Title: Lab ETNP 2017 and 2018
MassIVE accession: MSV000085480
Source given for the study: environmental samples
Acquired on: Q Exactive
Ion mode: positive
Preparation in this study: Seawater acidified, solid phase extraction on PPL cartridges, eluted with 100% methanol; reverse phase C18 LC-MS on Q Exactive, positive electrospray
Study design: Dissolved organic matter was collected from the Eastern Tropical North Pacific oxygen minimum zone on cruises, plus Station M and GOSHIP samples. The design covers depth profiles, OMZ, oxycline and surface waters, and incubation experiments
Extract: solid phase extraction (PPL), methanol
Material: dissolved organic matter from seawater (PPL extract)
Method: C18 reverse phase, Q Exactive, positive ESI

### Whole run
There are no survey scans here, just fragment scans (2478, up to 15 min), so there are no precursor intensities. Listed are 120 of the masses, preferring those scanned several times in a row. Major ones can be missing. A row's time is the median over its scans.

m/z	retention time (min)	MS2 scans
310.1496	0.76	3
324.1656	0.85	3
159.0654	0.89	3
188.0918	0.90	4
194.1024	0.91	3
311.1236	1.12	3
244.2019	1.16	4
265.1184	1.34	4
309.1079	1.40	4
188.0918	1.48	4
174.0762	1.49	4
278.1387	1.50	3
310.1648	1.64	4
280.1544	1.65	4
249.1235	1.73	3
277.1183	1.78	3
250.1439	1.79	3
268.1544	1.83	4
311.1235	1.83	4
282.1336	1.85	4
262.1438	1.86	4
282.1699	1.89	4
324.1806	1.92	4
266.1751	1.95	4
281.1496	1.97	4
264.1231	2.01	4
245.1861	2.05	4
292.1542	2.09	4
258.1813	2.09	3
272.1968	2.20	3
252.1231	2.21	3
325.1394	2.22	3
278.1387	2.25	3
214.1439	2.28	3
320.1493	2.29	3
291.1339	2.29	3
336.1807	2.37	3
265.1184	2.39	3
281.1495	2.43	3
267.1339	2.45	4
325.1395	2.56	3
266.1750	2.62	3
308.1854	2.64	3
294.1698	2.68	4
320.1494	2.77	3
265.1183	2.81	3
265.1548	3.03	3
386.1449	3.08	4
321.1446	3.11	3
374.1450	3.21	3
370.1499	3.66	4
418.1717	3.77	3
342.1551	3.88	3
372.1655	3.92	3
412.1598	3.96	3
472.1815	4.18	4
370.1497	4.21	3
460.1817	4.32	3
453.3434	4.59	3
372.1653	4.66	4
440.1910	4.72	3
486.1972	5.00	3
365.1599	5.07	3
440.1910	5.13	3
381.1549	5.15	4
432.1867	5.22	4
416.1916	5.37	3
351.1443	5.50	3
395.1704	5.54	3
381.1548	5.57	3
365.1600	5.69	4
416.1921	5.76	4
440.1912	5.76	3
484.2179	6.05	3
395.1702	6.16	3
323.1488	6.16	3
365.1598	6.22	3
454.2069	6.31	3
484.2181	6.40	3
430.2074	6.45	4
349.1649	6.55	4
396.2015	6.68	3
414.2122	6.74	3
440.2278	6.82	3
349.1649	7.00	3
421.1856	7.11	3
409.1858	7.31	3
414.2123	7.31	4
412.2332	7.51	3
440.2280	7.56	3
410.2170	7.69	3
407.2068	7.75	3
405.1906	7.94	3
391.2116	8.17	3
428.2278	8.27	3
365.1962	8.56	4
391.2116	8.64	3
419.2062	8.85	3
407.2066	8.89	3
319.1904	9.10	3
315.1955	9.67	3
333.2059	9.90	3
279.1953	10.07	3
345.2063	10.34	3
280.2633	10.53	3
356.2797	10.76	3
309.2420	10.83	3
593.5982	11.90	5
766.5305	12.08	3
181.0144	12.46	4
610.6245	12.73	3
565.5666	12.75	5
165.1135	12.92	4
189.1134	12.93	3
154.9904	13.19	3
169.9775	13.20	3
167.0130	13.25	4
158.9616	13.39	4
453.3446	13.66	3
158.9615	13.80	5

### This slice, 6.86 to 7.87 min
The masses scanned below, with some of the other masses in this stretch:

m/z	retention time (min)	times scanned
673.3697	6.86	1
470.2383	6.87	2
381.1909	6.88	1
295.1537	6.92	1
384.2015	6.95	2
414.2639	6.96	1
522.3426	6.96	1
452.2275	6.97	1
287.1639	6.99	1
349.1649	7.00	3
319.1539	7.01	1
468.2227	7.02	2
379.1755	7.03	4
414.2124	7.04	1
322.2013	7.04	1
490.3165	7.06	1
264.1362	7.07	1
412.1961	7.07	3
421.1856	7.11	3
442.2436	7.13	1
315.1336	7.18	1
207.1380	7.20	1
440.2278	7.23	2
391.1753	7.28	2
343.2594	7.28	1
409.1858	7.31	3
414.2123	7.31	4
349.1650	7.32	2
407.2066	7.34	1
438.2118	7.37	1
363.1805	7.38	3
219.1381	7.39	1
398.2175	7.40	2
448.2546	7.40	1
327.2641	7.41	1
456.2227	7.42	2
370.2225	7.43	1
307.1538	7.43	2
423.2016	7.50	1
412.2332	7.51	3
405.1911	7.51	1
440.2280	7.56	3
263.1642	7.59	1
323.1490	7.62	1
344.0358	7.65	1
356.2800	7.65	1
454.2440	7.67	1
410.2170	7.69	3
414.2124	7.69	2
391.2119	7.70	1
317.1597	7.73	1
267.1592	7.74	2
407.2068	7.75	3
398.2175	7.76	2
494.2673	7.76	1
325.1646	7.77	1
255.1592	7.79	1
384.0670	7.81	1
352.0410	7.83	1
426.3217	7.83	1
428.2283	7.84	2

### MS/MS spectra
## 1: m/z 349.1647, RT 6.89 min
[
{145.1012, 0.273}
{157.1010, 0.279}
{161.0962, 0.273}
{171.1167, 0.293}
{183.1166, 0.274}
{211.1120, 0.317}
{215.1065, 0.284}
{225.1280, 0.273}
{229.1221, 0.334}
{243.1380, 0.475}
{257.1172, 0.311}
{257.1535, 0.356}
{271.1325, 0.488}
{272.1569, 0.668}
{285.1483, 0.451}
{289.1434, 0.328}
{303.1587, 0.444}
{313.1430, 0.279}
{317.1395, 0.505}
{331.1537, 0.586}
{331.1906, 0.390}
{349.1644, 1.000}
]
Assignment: Ion formula C19H25O6+; adduct and structure open.
Fragment ions:
  145.1012 C11H13+
  157.1010 C12H13+ (C7H12O6 lost)
  161.0962 C11H13O+ (C8H12O5 lost)
  171.1167 C13H15+ (C6H10O6 lost)
  183.1166 C14H15+ (C5H10O6 lost)
  211.1120 C15H15O+ (C4H10O5 lost)
  215.1065 C14H15O2+ (C5H10O4 lost)
  225.1280 C16H17O+ (C3H8O5 lost)
  229.1221 C15H17O2+ (C4H8O4 lost)
  243.1380 C16H19O2+ (C3H6O4 lost)
  257.1172 C16H17O3+ (C3H8O3 lost)
  257.1535 C17H21O2+ (C2H4O4 lost)
  271.1325 C17H19O3+ (C2H6O3 lost)
  285.1483 C18H21O3+ (CH2O2 + H2O lost)
  289.1434 C17H21O4+ (C2H4O2 lost)
  303.1587 C18H23O4+ (CH2O2 lost)
  313.1430 C19H21O4+ (2 H2O lost)
  317.1395 C18H21O5+ (CH4O lost)
  331.1537 C19H23O5+ (H2O lost)
  349.1644 C19H25O6+ (precursor)

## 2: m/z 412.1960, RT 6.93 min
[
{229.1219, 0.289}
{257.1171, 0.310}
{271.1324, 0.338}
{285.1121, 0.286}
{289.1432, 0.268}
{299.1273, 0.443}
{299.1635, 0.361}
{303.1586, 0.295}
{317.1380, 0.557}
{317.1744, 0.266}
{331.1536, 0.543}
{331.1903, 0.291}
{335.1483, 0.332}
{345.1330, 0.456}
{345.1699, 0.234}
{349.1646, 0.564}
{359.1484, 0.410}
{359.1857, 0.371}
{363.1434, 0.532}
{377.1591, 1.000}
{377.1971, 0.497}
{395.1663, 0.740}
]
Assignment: C20H30NO8+; most likely C20H26O8 as [M+NH4]+. No structure assigned.
Fragment ions:
  229.1219 C15H17O2+ (C5H13NO6 lost)
  271.1324 C17H19O3+
  285.1121 C17H17O4+
  289.1432 C17H21O4+ (C3H9NO4 lost)
  299.1273 C18H19O4+
  299.1635 C19H23O3+
  303.1586 C18H23O4+ (C2H7NO4 lost)
  317.1380 C18H21O5+
  317.1744 C19H25O4+ (CH5NO4 lost)
  331.1536 C19H23O5+
  335.1483 C18H23O6+ (C2H7NO2 lost)
  345.1330 C19H21O6+
  349.1646 C19H25O6+ (CH5NO2 lost)
  359.1484 C20H23O6+ (2 H2O + NH3 lost)
  363.1434 C19H23O7+
  377.1591 C20H25O7+ (H2O + NH3 lost)

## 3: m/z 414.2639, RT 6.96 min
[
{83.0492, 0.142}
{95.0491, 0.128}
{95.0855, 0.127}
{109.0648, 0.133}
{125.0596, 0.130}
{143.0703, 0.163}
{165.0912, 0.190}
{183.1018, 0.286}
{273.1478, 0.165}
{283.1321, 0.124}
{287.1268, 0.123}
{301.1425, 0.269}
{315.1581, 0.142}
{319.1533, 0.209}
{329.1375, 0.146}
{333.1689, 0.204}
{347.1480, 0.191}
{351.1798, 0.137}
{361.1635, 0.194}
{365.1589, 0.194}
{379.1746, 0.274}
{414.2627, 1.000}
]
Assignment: Ion formula probably C25H36NO4+. Likely class: Steroids and steroid derivatives.
Fragment ions:
  83.0492 C5H7O+
  95.0491 C6H7O+
  95.0855 C7H11+
  109.0648 C7H9O+
  125.0596 C7H9O2+
  143.0703 C7H11O3+
  165.0912 C10H13O2+
  183.1018 C10H15O3+
  273.1478 C17H21O3+ (C8H15NO lost)
  283.1321 C18H19O3+ (C7H17NO lost)
  287.1268 C17H19O4+ (C8H17N lost)
  301.1425 C18H21O4+ (C7H15N lost)
  315.1581 C19H23O4+ (C6H13N lost)
  414.2627 C25H36NO4+ (precursor)

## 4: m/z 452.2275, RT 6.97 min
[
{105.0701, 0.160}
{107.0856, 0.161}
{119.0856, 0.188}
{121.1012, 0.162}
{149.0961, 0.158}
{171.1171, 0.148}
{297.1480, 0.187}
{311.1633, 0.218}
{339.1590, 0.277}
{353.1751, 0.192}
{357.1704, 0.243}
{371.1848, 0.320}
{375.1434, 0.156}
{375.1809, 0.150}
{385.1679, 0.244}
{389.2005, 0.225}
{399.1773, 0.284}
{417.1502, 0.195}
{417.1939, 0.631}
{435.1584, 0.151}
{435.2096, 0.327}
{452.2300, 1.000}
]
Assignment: C23H34NO8+; most likely C23H30O8 as [M+NH4]+. No structure assigned.
Fragment ions:
  105.0701 C8H9+
  107.0856 C8H11+
  119.0856 C9H11+
  121.1012 C9H13+
  149.0961 C10H13O+
  171.1171 C13H15+
  311.1633 C20H23O3+
  339.1590 C21H23O4+
  353.1751 C22H25O4+
  357.1704 C21H25O5+
  371.1848 C22H27O5+
  375.1434 C20H23O7+
  375.1809 C21H27O6+ (C2H7NO2 lost)
  452.2300 C23H34NO8+ (precursor)

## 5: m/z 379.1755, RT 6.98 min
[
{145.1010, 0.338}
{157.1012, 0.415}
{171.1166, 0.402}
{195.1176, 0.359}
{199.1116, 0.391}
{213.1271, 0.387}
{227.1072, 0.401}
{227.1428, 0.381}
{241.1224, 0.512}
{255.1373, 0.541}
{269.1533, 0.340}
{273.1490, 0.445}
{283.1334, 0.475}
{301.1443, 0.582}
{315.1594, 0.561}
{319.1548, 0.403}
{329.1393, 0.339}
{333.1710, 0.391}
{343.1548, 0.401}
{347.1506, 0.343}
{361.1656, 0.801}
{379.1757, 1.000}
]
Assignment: Ion formula C20H27O7+; adduct and structure open.
Fragment ions:
  145.1010 C11H13+
  157.1012 C12H13+
  171.1166 C13H15+
  195.1176 C15H15+ (C5H12O7 lost)
  199.1116 C14H15O+ (C6H12O6 lost)
  213.1271 C15H17O+ (C5H10O6 lost)
  227.1072 C15H15O2+ (C5H12O5 lost)
  227.1428 C16H19O+ (C4H8O6 lost)
  241.1224 C16H17O2+ (C4H10O5 lost)
  255.1373 C17H19O2+ (C3H8O5 lost)
  269.1533 C18H21O2+ (C2H6O5 lost)
  273.1490 C17H21O3+ (C3H6O4 lost)
  283.1334 C18H19O3+
  301.1443 C18H21O4+ (C2H6O3 lost)
  315.1594 C19H23O4+ (CH2O2 + H2O lost)
  319.1548 C18H23O5+ (C2H4O2 lost)
  329.1393 C19H21O5+
  333.1710 C19H25O5+ (CH2O2 lost)
  343.1548 C20H23O5+ (2 H2O lost)
  347.1506 C19H23O6+ (CH4O lost)
  361.1656 C20H25O6+ (H2O lost)
  379.1757 C20H27O7+ (precursor)

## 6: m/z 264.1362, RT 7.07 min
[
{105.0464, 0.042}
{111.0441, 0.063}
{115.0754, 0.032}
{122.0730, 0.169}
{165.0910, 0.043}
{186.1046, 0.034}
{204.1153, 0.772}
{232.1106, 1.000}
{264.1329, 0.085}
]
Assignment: Ion formula probably C12H23ClNO3+.
Fragment ions:
  105.0464 C5H10Cl+ (C7H13NO3 lost)
  111.0441 C6H7O2+
  122.0730 C5H13ClN+ (C7H10O3 lost)
  204.1153 C10H19ClNO+ (C2H4O2 lost)
  232.1106 C11H19ClNO2+ (CH4O lost)
  264.1329 C12H23ClNO3+ (precursor)

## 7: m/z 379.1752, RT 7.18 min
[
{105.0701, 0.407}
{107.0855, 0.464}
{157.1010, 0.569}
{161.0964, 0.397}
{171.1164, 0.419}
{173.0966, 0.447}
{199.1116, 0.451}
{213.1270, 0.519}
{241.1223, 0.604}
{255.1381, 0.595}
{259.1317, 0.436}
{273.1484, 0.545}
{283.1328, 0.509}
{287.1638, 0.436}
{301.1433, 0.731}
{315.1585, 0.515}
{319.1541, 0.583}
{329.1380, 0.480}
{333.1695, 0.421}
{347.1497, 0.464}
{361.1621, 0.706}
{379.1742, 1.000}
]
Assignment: C20H27O7+; most likely C20H26O7 as [M+H]+. No structure assigned.
Fragment ions:
  105.0701 C8H9+
  107.0855 C8H11+
  157.1010 C12H13+
  161.0964 C11H13O+
  171.1164 C13H15+
  173.0966 C12H13O+
  199.1116 C14H15O+ (C6H12O6 lost)
  213.1270 C15H17O+ (C5H10O6 lost)
  241.1223 C16H17O2+ (C4H10O5 lost)
  255.1381 C17H19O2+ (C3H8O5 lost)
  259.1317 C16H19O3+ (C4H8O4 lost)
  273.1484 C17H21O3+ (C3H6O4 lost)
  283.1328 C18H19O3+
  287.1638 C18H23O3+ (C2H4O4 lost)
  301.1433 C18H21O4+ (C2H6O3 lost)
  315.1585 C19H23O4+ (CH2O2 + H2O lost)
  319.1541 C18H23O5+ (C2H4O2 lost)
  329.1380 C19H21O5+
  333.1695 C19H25O5+ (CH2O2 lost)
  347.1497 C19H23O6+ (CH4O lost)
  379.1742 C20H27O7+ (precursor)

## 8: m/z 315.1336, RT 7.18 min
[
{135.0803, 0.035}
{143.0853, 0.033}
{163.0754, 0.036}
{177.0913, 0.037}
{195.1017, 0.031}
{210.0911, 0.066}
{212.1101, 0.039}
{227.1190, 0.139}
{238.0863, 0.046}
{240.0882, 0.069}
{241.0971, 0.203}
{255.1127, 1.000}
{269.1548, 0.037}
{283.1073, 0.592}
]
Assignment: C17H19N2O4+; most likely C17H18N2O4 as [M+H]+. No structure assigned.
Fragment ions:
  210.0911 C14H12NO+ (C3H7NO3 lost)
  227.1190 C14H15N2O+ (C3H4O3 lost)
  238.0863 C15H12NO2+ (C2H7NO2 lost)
  241.0971 C14H13N2O2+ (C3H6O2 lost)
  255.1127 C15H15N2O2+ (C2H4O2 lost)
  283.1073 C16H15N2O3+ (CH4O lost)

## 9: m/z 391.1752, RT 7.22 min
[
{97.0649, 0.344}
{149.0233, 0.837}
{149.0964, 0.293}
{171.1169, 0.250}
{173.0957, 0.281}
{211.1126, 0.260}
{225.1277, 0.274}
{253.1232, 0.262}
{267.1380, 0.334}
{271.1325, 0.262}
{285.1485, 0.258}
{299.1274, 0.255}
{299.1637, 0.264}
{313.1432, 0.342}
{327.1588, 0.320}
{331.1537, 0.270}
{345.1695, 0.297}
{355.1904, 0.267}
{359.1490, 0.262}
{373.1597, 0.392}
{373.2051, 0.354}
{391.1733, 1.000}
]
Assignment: C21H27O7+; most likely C21H26O7 as [M+H]+. No structure assigned.
Fragment ions:
  97.0649 C6H9O+
  149.0233 C8H5O3+
  149.0964 C10H13O+
  171.1169 C13H15+
  173.0957 C12H13O+
  211.1126 C15H15O+ (C6H12O6 lost)
  225.1277 C16H17O+ (C5H10O6 lost)
  253.1232 C17H17O2+ (C4H10O5 lost)
  267.1380 C18H19O2+ (C3H8O5 lost)
  271.1325 C17H19O3+ (C4H8O4 lost)
  285.1485 C18H21O3+ (C3H6O4 lost)
  299.1274 C18H19O4+ (C3H8O3 lost)
  299.1637 C19H23O3+ (C2H4O4 lost)
  313.1432 C19H21O4+ (C2H6O3 lost)
  327.1588 C20H23O4+ (CH2O2 + H2O lost)
  331.1537 C19H23O5+ (C2H4O2 lost)
  345.1695 C20H25O5+ (CH2O2 lost)
  359.1490 C20H23O6+ (CH4O lost)
  391.1733 C21H27O7+ (precursor)

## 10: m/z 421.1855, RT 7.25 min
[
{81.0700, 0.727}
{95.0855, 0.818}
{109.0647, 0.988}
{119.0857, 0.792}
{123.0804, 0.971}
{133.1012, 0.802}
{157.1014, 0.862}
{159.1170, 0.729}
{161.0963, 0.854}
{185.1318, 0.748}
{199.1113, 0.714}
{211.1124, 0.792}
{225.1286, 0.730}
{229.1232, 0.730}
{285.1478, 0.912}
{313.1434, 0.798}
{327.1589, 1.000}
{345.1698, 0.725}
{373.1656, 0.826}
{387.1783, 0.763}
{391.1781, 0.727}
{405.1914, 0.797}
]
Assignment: Ion formula probably C22H29O8+.
Fragment ions:
  81.0700 C6H9+
  95.0855 C7H11+
  109.0647 C7H9O+
  119.0857 C9H11+
  123.0804 C8H11O+
  133.1012 C10H13+
  157.1014 C12H13+
  159.1170 C12H15+
  161.0963 C11H13O+
  185.1318 C14H17+
  199.1113 C14H15O+
  211.1124 C15H15O+
  229.1232 C15H17O2+ (C7H12O6 lost)
  285.1478 C18H21O3+ (C4H8O5 lost)
  313.1434 C19H21O4+ (C3H8O4 lost)
  327.1589 C20H23O4+ (C2H6O4 lost)
  345.1698 C20H25O5+ (C2H4O3 lost)
  373.1656 C21H25O6+ (CH4O2 lost)

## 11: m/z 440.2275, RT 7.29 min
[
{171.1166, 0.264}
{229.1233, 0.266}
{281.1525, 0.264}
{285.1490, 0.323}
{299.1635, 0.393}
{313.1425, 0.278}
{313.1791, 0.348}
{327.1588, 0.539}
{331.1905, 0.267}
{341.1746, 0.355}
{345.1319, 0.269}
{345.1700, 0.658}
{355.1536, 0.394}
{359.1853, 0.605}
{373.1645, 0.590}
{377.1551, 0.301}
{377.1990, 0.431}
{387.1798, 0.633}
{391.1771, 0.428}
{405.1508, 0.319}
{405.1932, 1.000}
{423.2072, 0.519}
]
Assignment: C22H34NO8+; most likely C22H30O8 as [M+NH4]+. No structure assigned.
Fragment ions:
  171.1166 C13H15+
  229.1233 C15H17O2+
  281.1525 C19H21O2+
  299.1635 C19H23O3+
  313.1425 C19H21O4+
  313.1791 C20H25O3+
  327.1588 C20H23O4+
  331.1905 C20H27O4+ (C2H7NO4 lost)
  341.1746 C21H25O4+
  345.1319 C19H21O6+
  345.1700 C20H25O5+
  355.1536 C21H23O5+
  359.1853 C21H27O5+
  373.1645 C21H25O6+
  387.1798 C22H27O6+ (2 H2O + NH3 lost)

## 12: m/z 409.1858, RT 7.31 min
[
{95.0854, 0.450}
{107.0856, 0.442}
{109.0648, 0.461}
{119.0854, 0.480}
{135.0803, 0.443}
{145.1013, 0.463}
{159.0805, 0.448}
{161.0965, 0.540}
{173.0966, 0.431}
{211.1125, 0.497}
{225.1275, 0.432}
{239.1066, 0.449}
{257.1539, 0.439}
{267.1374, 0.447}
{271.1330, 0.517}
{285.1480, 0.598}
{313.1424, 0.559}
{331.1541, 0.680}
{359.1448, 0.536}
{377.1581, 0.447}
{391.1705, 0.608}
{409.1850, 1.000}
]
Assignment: Ion formula probably C21H29O8+.
Fragment ions:
  95.0854 C7H11+
  107.0856 C8H11+
  109.0648 C7H9O+
  119.0854 C9H11+
  135.0803 C9H11O+
  145.1013 C11H13+
  159.0805 C11H11O+
  161.0965 C11H13O+
  173.0966 C12H13O+
  211.1125 C15H15O+ (C6H14O7 lost)
  225.1275 C16H17O+ (C5H12O7 lost)
  257.1539 C17H21O2+ (C4H8O6 lost)
  267.1374 C18H19O2+
  271.1330 C17H19O3+ (C4H10O5 lost)
  285.1480 C18H21O3+ (C3H8O5 lost)
  313.1424 C19H21O4+
  331.1541 C19H23O5+ (C2H6O3 lost)
  377.1581 C20H25O7+ (CH4O lost)
  409.1850 C21H29O8+ (precursor)

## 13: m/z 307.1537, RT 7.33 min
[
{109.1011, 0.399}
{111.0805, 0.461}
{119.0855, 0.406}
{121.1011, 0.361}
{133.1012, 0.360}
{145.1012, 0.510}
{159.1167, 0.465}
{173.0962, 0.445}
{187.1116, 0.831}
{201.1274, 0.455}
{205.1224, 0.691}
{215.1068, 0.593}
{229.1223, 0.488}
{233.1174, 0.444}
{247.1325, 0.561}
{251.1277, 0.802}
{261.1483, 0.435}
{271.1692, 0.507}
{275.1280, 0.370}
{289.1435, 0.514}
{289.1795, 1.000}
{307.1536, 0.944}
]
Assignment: Ion formula C17H23O5+; adduct and structure open.
Fragment ions:
  109.1011 C8H13+ (C9H10O5 lost)
  111.0805 C7H11O+ (C10H12O4 lost)
  119.0855 C9H11+ (C8H12O5 lost)
  121.1011 C9H13+ (C8H10O5 lost)
  133.1012 C10H13+ (C7H10O5 lost)
  145.1012 C11H13+ (C6H10O5 lost)
  159.1167 C12H15+ (C5H8O5 lost)
  173.0962 C12H13O+ (C5H10O4 lost)
  187.1116 C13H15O+ (C4H8O4 lost)
  201.1274 C14H17O+ (C3H6O4 lost)
  205.1224 C13H17O2+ (C4H6O3 lost)
  215.1068 C14H15O2+ (C3H8O3 lost)
  229.1223 C15H17O2+ (C2H6O3 lost)
  233.1174 C14H17O3+ (C3H6O2 lost)
  247.1325 C15H19O3+ (C2H4O2 lost)
  251.1277 C14H19O4+ (C3H4O lost)
  261.1483 C16H21O3+ (CH2O2 lost)
  275.1280 C16H19O4+ (CH4O lost)
  289.1435 C17H21O4+ (H2O lost)
  307.1536 C17H23O5+ (precursor)

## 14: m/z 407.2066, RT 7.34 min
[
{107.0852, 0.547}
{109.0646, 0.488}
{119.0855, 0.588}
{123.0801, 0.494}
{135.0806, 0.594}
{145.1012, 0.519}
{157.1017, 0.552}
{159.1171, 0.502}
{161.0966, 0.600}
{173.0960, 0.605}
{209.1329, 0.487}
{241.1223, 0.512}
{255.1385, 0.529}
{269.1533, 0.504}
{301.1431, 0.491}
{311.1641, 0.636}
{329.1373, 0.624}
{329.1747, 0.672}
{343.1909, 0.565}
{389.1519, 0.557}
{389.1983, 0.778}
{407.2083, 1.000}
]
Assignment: C22H31O7+; most likely C22H30O7 as [M+H]+. No structure assigned.
Fragment ions:
  107.0852 C8H11+
  109.0646 C7H9O+
  119.0855 C9H11+
  123.0801 C8H11O+
  135.0806 C9H11O+
  145.1012 C11H13+
  157.1017 C12H13+
  159.1171 C12H15+
  161.0966 C11H13O+
  173.0960 C12H13O+
  209.1329 C16H17+ (C6H14O7 lost)
  241.1223 C16H17O2+ (C6H14O5 lost)
  255.1385 C17H19O2+ (C5H12O5 lost)
  269.1533 C18H21O2+ (C4H10O5 lost)
  301.1431 C18H21O4+ (C4H10O3 lost)
  311.1641 C20H23O3+
  329.1373 C19H21O5+
  329.1747 C20H25O4+ (C2H6O3 lost)
  343.1909 C21H27O4+ (CH2O2 + H2O lost)
  407.2083 C22H31O7+ (precursor)

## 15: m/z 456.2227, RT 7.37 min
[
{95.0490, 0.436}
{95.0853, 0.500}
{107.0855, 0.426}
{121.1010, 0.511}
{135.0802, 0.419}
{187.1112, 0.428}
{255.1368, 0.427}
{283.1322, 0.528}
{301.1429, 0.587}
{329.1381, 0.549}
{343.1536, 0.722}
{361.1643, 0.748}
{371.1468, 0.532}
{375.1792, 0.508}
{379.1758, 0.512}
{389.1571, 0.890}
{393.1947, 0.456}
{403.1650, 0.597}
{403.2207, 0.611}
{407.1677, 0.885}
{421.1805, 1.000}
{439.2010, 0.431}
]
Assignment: Ion formula C22H34NO9+; adduct and structure open. This scan alone may not settle the call.
Fragment ions:
  95.0490 C6H7O+
  95.0853 C7H11+
  107.0855 C8H11+
  121.1010 C9H13+
  135.0802 C9H11O+
  187.1112 C13H15O+
  329.1381 C19H21O5+
  343.1536 C20H23O5+
  361.1643 C20H25O6+
  375.1792 C21H27O6+
  379.1758 C20H27O7+ (C2H7NO2 lost)
  403.2207 C19H33NO8+•

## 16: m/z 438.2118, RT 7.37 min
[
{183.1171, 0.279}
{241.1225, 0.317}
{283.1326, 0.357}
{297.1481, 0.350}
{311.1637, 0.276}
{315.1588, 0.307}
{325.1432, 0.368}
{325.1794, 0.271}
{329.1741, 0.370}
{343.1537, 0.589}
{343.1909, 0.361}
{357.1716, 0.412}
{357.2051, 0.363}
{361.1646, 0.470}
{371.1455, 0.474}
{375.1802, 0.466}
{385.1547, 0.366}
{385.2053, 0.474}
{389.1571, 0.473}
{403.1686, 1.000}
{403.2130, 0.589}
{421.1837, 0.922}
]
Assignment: C22H32NO8+; most likely C22H28O8 as [M+NH4]+. No structure assigned.
Fragment ions:
  183.1171 C14H15+
  241.1225 C16H17O2+ (C6H15NO6 lost)
  297.1481 C19H21O3+
  311.1637 C20H23O3+
  315.1588 C19H23O4+ (C3H9NO4 lost)
  325.1432 C20H21O4+
  325.1794 C21H25O3+
  329.1741 C20H25O4+ (C2H7NO4 lost)
  343.1537 C20H23O5+
  343.1909 C21H27O4+ (CH5NO4 lost)
  361.1646 C20H25O6+ (C2H7NO2 lost)
  375.1802 C21H27O6+ (CH5NO2 lost)
  421.1837 C22H29O8+ (NH3 lost)

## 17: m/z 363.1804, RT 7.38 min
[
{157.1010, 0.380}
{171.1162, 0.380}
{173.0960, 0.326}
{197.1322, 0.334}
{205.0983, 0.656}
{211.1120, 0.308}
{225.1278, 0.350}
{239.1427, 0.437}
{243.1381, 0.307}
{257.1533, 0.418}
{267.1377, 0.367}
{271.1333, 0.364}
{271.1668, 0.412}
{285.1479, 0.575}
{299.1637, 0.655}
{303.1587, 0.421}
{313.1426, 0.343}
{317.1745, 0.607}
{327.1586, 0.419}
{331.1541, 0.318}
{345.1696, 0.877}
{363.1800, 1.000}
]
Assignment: C20H27O6+; most likely C20H26O6 as [M+H]+. No structure assigned.
Fragment ions:
  157.1010 C12H13+
  171.1162 C13H15+ (C7H12O6 lost)
  173.0960 C12H13O+ (C8H14O5 lost)
  197.1322 C15H17+ (C5H10O6 lost)
  211.1120 C15H15O+ (C5H12O5 lost)
  225.1278 C16H17O+ (C4H10O5 lost)
  239.1427 C17H19O+ (C3H8O5 lost)
  243.1381 C16H19O2+ (C4H8O4 lost)
  257.1533 C17H21O2+ (C3H6O4 lost)
  267.1377 C18H19O2+
  271.1333 C17H19O3+ (C3H8O3 lost)
  285.1479 C18H21O3+ (C2H6O3 lost)
  299.1637 C19H23O3+ (CH2O2 + H2O lost)
  303.1587 C18H23O4+ (C2H4O2 lost)
  313.1426 C19H21O4+
  317.1745 C19H25O4+ (CH2O2 lost)
  327.1586 C20H23O4+ (2 H2O lost)
  331.1541 C19H23O5+ (CH4O lost)
  345.1696 C20H25O5+ (H2O lost)
  363.1800 C20H27O6+ (precursor)
Chance of each structure for C20H26O6 [M+H]+:
  0.05 COC1=C(C)C2CC(=O)OC3CC4CCC(O)C(=O)C4(C)C(C1=O)C32C
  0.04 gibberellin A34 methyl ester, C=C1CC23CC1CCC2C12CC(O)C(O)C(C)(C(=O)O1)C2C3C(=O)OC
  0.04 COC(=O)C1C2C3(CCC(O)C2(C)C(=O)O3)C2CCC3(C)CC12CC3=O
  0.03 C=C1CC23CC1CCC2C1(CCC(=O)O)OC(=O)C(C)C1C3C(=O)OC
  0.84 not listed

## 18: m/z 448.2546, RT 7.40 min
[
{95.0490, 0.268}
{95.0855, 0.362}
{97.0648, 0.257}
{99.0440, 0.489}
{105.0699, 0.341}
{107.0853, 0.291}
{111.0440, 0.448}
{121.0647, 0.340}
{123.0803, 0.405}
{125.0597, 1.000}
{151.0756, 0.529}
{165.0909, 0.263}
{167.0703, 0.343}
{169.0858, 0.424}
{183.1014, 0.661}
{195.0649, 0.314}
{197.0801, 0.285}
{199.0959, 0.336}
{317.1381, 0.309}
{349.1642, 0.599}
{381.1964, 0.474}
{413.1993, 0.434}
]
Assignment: C21H38NO9+; most likely C21H34O9 as [M+NH4]+. No structure assigned.
Fragment ions:
  95.0490 C6H7O+
  95.0855 C7H11+
  97.0648 C6H9O+
  99.0440 C5H7O2+
  105.0699 C8H9+
  107.0853 C8H11+
  111.0440 C6H7O2+
  121.0647 C8H9O+
  123.0803 C8H11O+
  125.0597 C7H9O2+
  151.0756 C9H11O2+
  165.0909 C10H13O2+
  167.0703 C9H11O3+
  169.0858 C9H13O3+
  183.1014 C10H15O3+
  195.0649 C10H11O4+
  197.0801 C10H13O4+
  199.0959 C10H15O4+
  317.1381 C18H21O5+
  349.1642 C19H25O6+

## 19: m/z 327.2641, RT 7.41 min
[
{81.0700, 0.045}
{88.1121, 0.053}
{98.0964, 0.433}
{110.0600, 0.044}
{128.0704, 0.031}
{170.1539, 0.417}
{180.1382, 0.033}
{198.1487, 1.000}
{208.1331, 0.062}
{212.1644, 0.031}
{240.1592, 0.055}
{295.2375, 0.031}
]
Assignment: C18H35N2O3+; most likely C18H34N2O3 as [M+H]+. No structure assigned.
Fragment ions:
  81.0700 C6H9+
  88.1121 C5H14N+
  98.0964 C6H12N+
  110.0600 C6H8NO+
  170.1539 C10H20NO+ (C8H15NO2 lost)
  198.1487 C11H20NO2+ (C7H15NO lost)
  240.1592 C13H22NO3+ (C5H13N lost)

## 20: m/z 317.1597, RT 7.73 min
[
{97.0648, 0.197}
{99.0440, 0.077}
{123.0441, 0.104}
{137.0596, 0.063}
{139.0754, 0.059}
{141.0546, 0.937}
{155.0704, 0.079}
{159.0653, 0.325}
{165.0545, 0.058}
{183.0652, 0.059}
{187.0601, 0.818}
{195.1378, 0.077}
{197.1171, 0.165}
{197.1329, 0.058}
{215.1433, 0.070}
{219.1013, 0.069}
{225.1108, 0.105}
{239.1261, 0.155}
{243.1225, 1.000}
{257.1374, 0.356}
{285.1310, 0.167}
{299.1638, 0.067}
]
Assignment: C15H25O7+; most likely C15H24O7 as [M+H]+. No structure assigned.
Fragment ions:
  97.0648 C6H9O+
  99.0440 C5H7O2+
  123.0441 C7H7O2+ (C8H18O5 lost)
  137.0596 C8H9O2+ (C7H16O5 lost)
  139.0754 C8H11O2+ (C7H14O5 lost)
  141.0546 C7H9O3+ (C8H16O4 lost)
  155.0704 C8H11O3+ (C7H14O4 lost)
  159.0653 C7H11O4+ (C8H14O3 lost)
  165.0545 C9H9O3+
  183.0652 C9H11O4+ (C6H14O3 lost)
  187.0601 C8H11O5+ (C7H14O2 lost)
  195.1378 C12H19O2+ (C3H6O5 lost)
  197.1171 C11H17O3+ (C4H8O4 lost)
  219.1013 C13H15O3+
  243.1225 C12H19O5+ (C3H6O2 lost)
  257.1374 C13H21O5+ (C2H4O2 lost)

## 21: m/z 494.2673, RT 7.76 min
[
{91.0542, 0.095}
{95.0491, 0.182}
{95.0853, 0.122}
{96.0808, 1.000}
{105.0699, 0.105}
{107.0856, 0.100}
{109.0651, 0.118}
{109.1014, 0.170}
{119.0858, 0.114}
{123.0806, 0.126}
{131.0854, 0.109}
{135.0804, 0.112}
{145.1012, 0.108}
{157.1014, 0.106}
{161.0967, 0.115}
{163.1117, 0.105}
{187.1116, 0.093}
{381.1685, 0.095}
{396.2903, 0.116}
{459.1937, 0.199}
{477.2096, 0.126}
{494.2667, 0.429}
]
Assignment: Ranked ion formulas (unconfirmed): C26H41NO6P+, score 0.22. Precursor loses H3PO4 to 396.2903. Low-mass fragments fit 163.1117 C11H15O+, 157.1014 C12H13+, 145.1012 C11H13+, 135.0804 C9H11O+, 131.0854 C10H11+, 123.0806 C8H11O+, 119.0858 C9H11+, 109.1014 C8H13+, 109.0651 C7H9O+, 107.0856 C8H11+, 105.0699 C8H9+, 96.0808 C6H10N+, 95.0853 C7H11+, 95.0491 C6H7O+, 91.0542 C7H7+.

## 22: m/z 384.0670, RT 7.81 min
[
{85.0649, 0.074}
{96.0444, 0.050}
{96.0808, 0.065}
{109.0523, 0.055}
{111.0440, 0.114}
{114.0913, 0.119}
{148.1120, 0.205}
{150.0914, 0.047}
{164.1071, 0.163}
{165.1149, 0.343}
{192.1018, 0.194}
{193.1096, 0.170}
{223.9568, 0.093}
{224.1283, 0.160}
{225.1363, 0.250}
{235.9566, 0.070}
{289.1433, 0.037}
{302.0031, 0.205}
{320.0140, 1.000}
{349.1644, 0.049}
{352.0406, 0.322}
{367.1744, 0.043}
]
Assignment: Precursor loses CH4O to 352.0406. Low-mass fragments fit 164.1071 C10H14NO+, 148.1120 C10H14N+, 114.0913 C6H12NO+, 111.0440 C6H7O2+, 96.0808 C6H10N+, 96.0444 C5H6NO+, 85.0649 C5H9O+.

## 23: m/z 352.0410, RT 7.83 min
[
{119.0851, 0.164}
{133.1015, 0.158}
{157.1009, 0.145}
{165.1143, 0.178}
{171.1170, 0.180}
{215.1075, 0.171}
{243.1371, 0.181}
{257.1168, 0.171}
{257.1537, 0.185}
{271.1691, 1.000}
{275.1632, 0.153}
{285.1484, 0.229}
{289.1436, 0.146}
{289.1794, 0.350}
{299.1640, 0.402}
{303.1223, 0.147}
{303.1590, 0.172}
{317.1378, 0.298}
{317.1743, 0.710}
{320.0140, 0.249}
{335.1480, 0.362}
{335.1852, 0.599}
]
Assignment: Precursor loses CH4O to 320.0140. Low-mass fragments fit 133.1015 C10H13+, 119.0851 C9H11+.

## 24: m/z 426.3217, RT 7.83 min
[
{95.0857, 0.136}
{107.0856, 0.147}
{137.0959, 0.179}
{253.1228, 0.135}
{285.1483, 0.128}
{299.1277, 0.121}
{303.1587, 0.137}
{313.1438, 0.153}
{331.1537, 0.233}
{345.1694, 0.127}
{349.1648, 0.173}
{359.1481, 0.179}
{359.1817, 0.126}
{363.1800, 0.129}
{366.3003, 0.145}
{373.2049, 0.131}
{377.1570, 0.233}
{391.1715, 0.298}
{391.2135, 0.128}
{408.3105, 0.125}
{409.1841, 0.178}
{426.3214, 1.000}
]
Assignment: Ion formula C24H44NO5+; adduct and structure open. This scan alone may not settle the call. Much of the strong signal is not assigned to this ion.

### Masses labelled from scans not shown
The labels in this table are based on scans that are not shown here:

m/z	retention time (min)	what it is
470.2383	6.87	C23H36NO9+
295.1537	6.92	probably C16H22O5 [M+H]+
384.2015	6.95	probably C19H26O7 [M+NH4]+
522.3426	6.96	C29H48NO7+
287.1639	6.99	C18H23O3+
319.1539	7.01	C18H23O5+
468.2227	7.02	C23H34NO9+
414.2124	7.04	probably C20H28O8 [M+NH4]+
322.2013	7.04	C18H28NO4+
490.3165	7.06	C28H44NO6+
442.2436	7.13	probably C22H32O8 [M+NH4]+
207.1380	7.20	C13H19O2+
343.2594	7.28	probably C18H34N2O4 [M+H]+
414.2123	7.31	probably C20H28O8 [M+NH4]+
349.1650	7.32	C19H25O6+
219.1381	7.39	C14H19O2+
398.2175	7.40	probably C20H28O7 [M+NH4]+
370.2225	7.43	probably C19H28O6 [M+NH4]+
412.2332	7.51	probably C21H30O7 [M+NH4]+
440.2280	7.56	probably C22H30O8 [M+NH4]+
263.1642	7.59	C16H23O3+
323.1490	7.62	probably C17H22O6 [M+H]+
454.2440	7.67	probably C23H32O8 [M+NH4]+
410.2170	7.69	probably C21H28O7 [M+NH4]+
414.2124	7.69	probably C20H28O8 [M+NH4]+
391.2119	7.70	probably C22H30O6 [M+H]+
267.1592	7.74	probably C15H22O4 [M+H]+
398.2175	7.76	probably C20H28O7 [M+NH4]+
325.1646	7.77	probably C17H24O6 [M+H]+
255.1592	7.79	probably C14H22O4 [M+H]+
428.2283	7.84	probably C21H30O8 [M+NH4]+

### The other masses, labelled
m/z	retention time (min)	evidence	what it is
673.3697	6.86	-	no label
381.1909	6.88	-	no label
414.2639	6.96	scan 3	tentatively C25H36NO4+
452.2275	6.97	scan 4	probably C23H30O8 [M+NH4]+
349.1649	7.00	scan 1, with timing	probably [M+H-H2O]+ of the molecule that gives 384.2015 (C19H26O7)
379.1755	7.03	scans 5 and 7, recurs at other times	probably C20H26O7 [M+H]+ (perhaps background, or a peak's tail)
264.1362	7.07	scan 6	tentatively C12H23ClNO3+
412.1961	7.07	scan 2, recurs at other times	probably C20H26O8 [M+NH4]+ (perhaps background, or a peak's tail)
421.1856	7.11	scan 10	tentatively C22H29O8+
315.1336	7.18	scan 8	probably C17H18N2O4 [M+H]+
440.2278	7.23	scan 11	probably C22H30O8 [M+NH4]+
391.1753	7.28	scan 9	probably C21H26O7 [M+H]+
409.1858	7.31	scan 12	tentatively C21H29O8+
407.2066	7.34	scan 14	probably C22H30O7 [M+H]+
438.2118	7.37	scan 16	probably C22H28O8 [M+NH4]+
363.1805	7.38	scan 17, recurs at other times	probably C20H26O6 [M+H]+ (perhaps background, or a peak's tail)
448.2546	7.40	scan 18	probably C21H34O9 [M+NH4]+
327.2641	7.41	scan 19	probably C18H34N2O3 [M+H]+
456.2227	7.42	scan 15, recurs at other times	probably C22H34NO9+ (perhaps background, or a peak's tail)
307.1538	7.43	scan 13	C17H23O5+
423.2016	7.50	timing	probably [M+H]+ of the molecule that gives 440.2280 (C22H30O8)
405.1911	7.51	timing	probably [M+H-H2O]+ of the molecule that gives 440.2280 (C22H30O8)
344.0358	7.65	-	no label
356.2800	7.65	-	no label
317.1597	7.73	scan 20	probably C15H24O7 [M+H]+
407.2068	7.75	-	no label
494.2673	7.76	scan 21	no label
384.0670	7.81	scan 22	no label
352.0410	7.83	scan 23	no label
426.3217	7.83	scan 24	probably C24H44NO5+ (the spectrum may be mixed)

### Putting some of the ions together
- At 6.95 min, 2 masses probably come from one molecule, C19H26O7: 384.2015 [M+NH4]+ and 349.1649 [M+H-H2O]+.
- At 7.56 min, 3 masses probably come from one molecule, C22H30O8: 440.2280 [M+NH4]+, 423.2016 [M+H]+ and 405.1911 [M+H-H2O]+.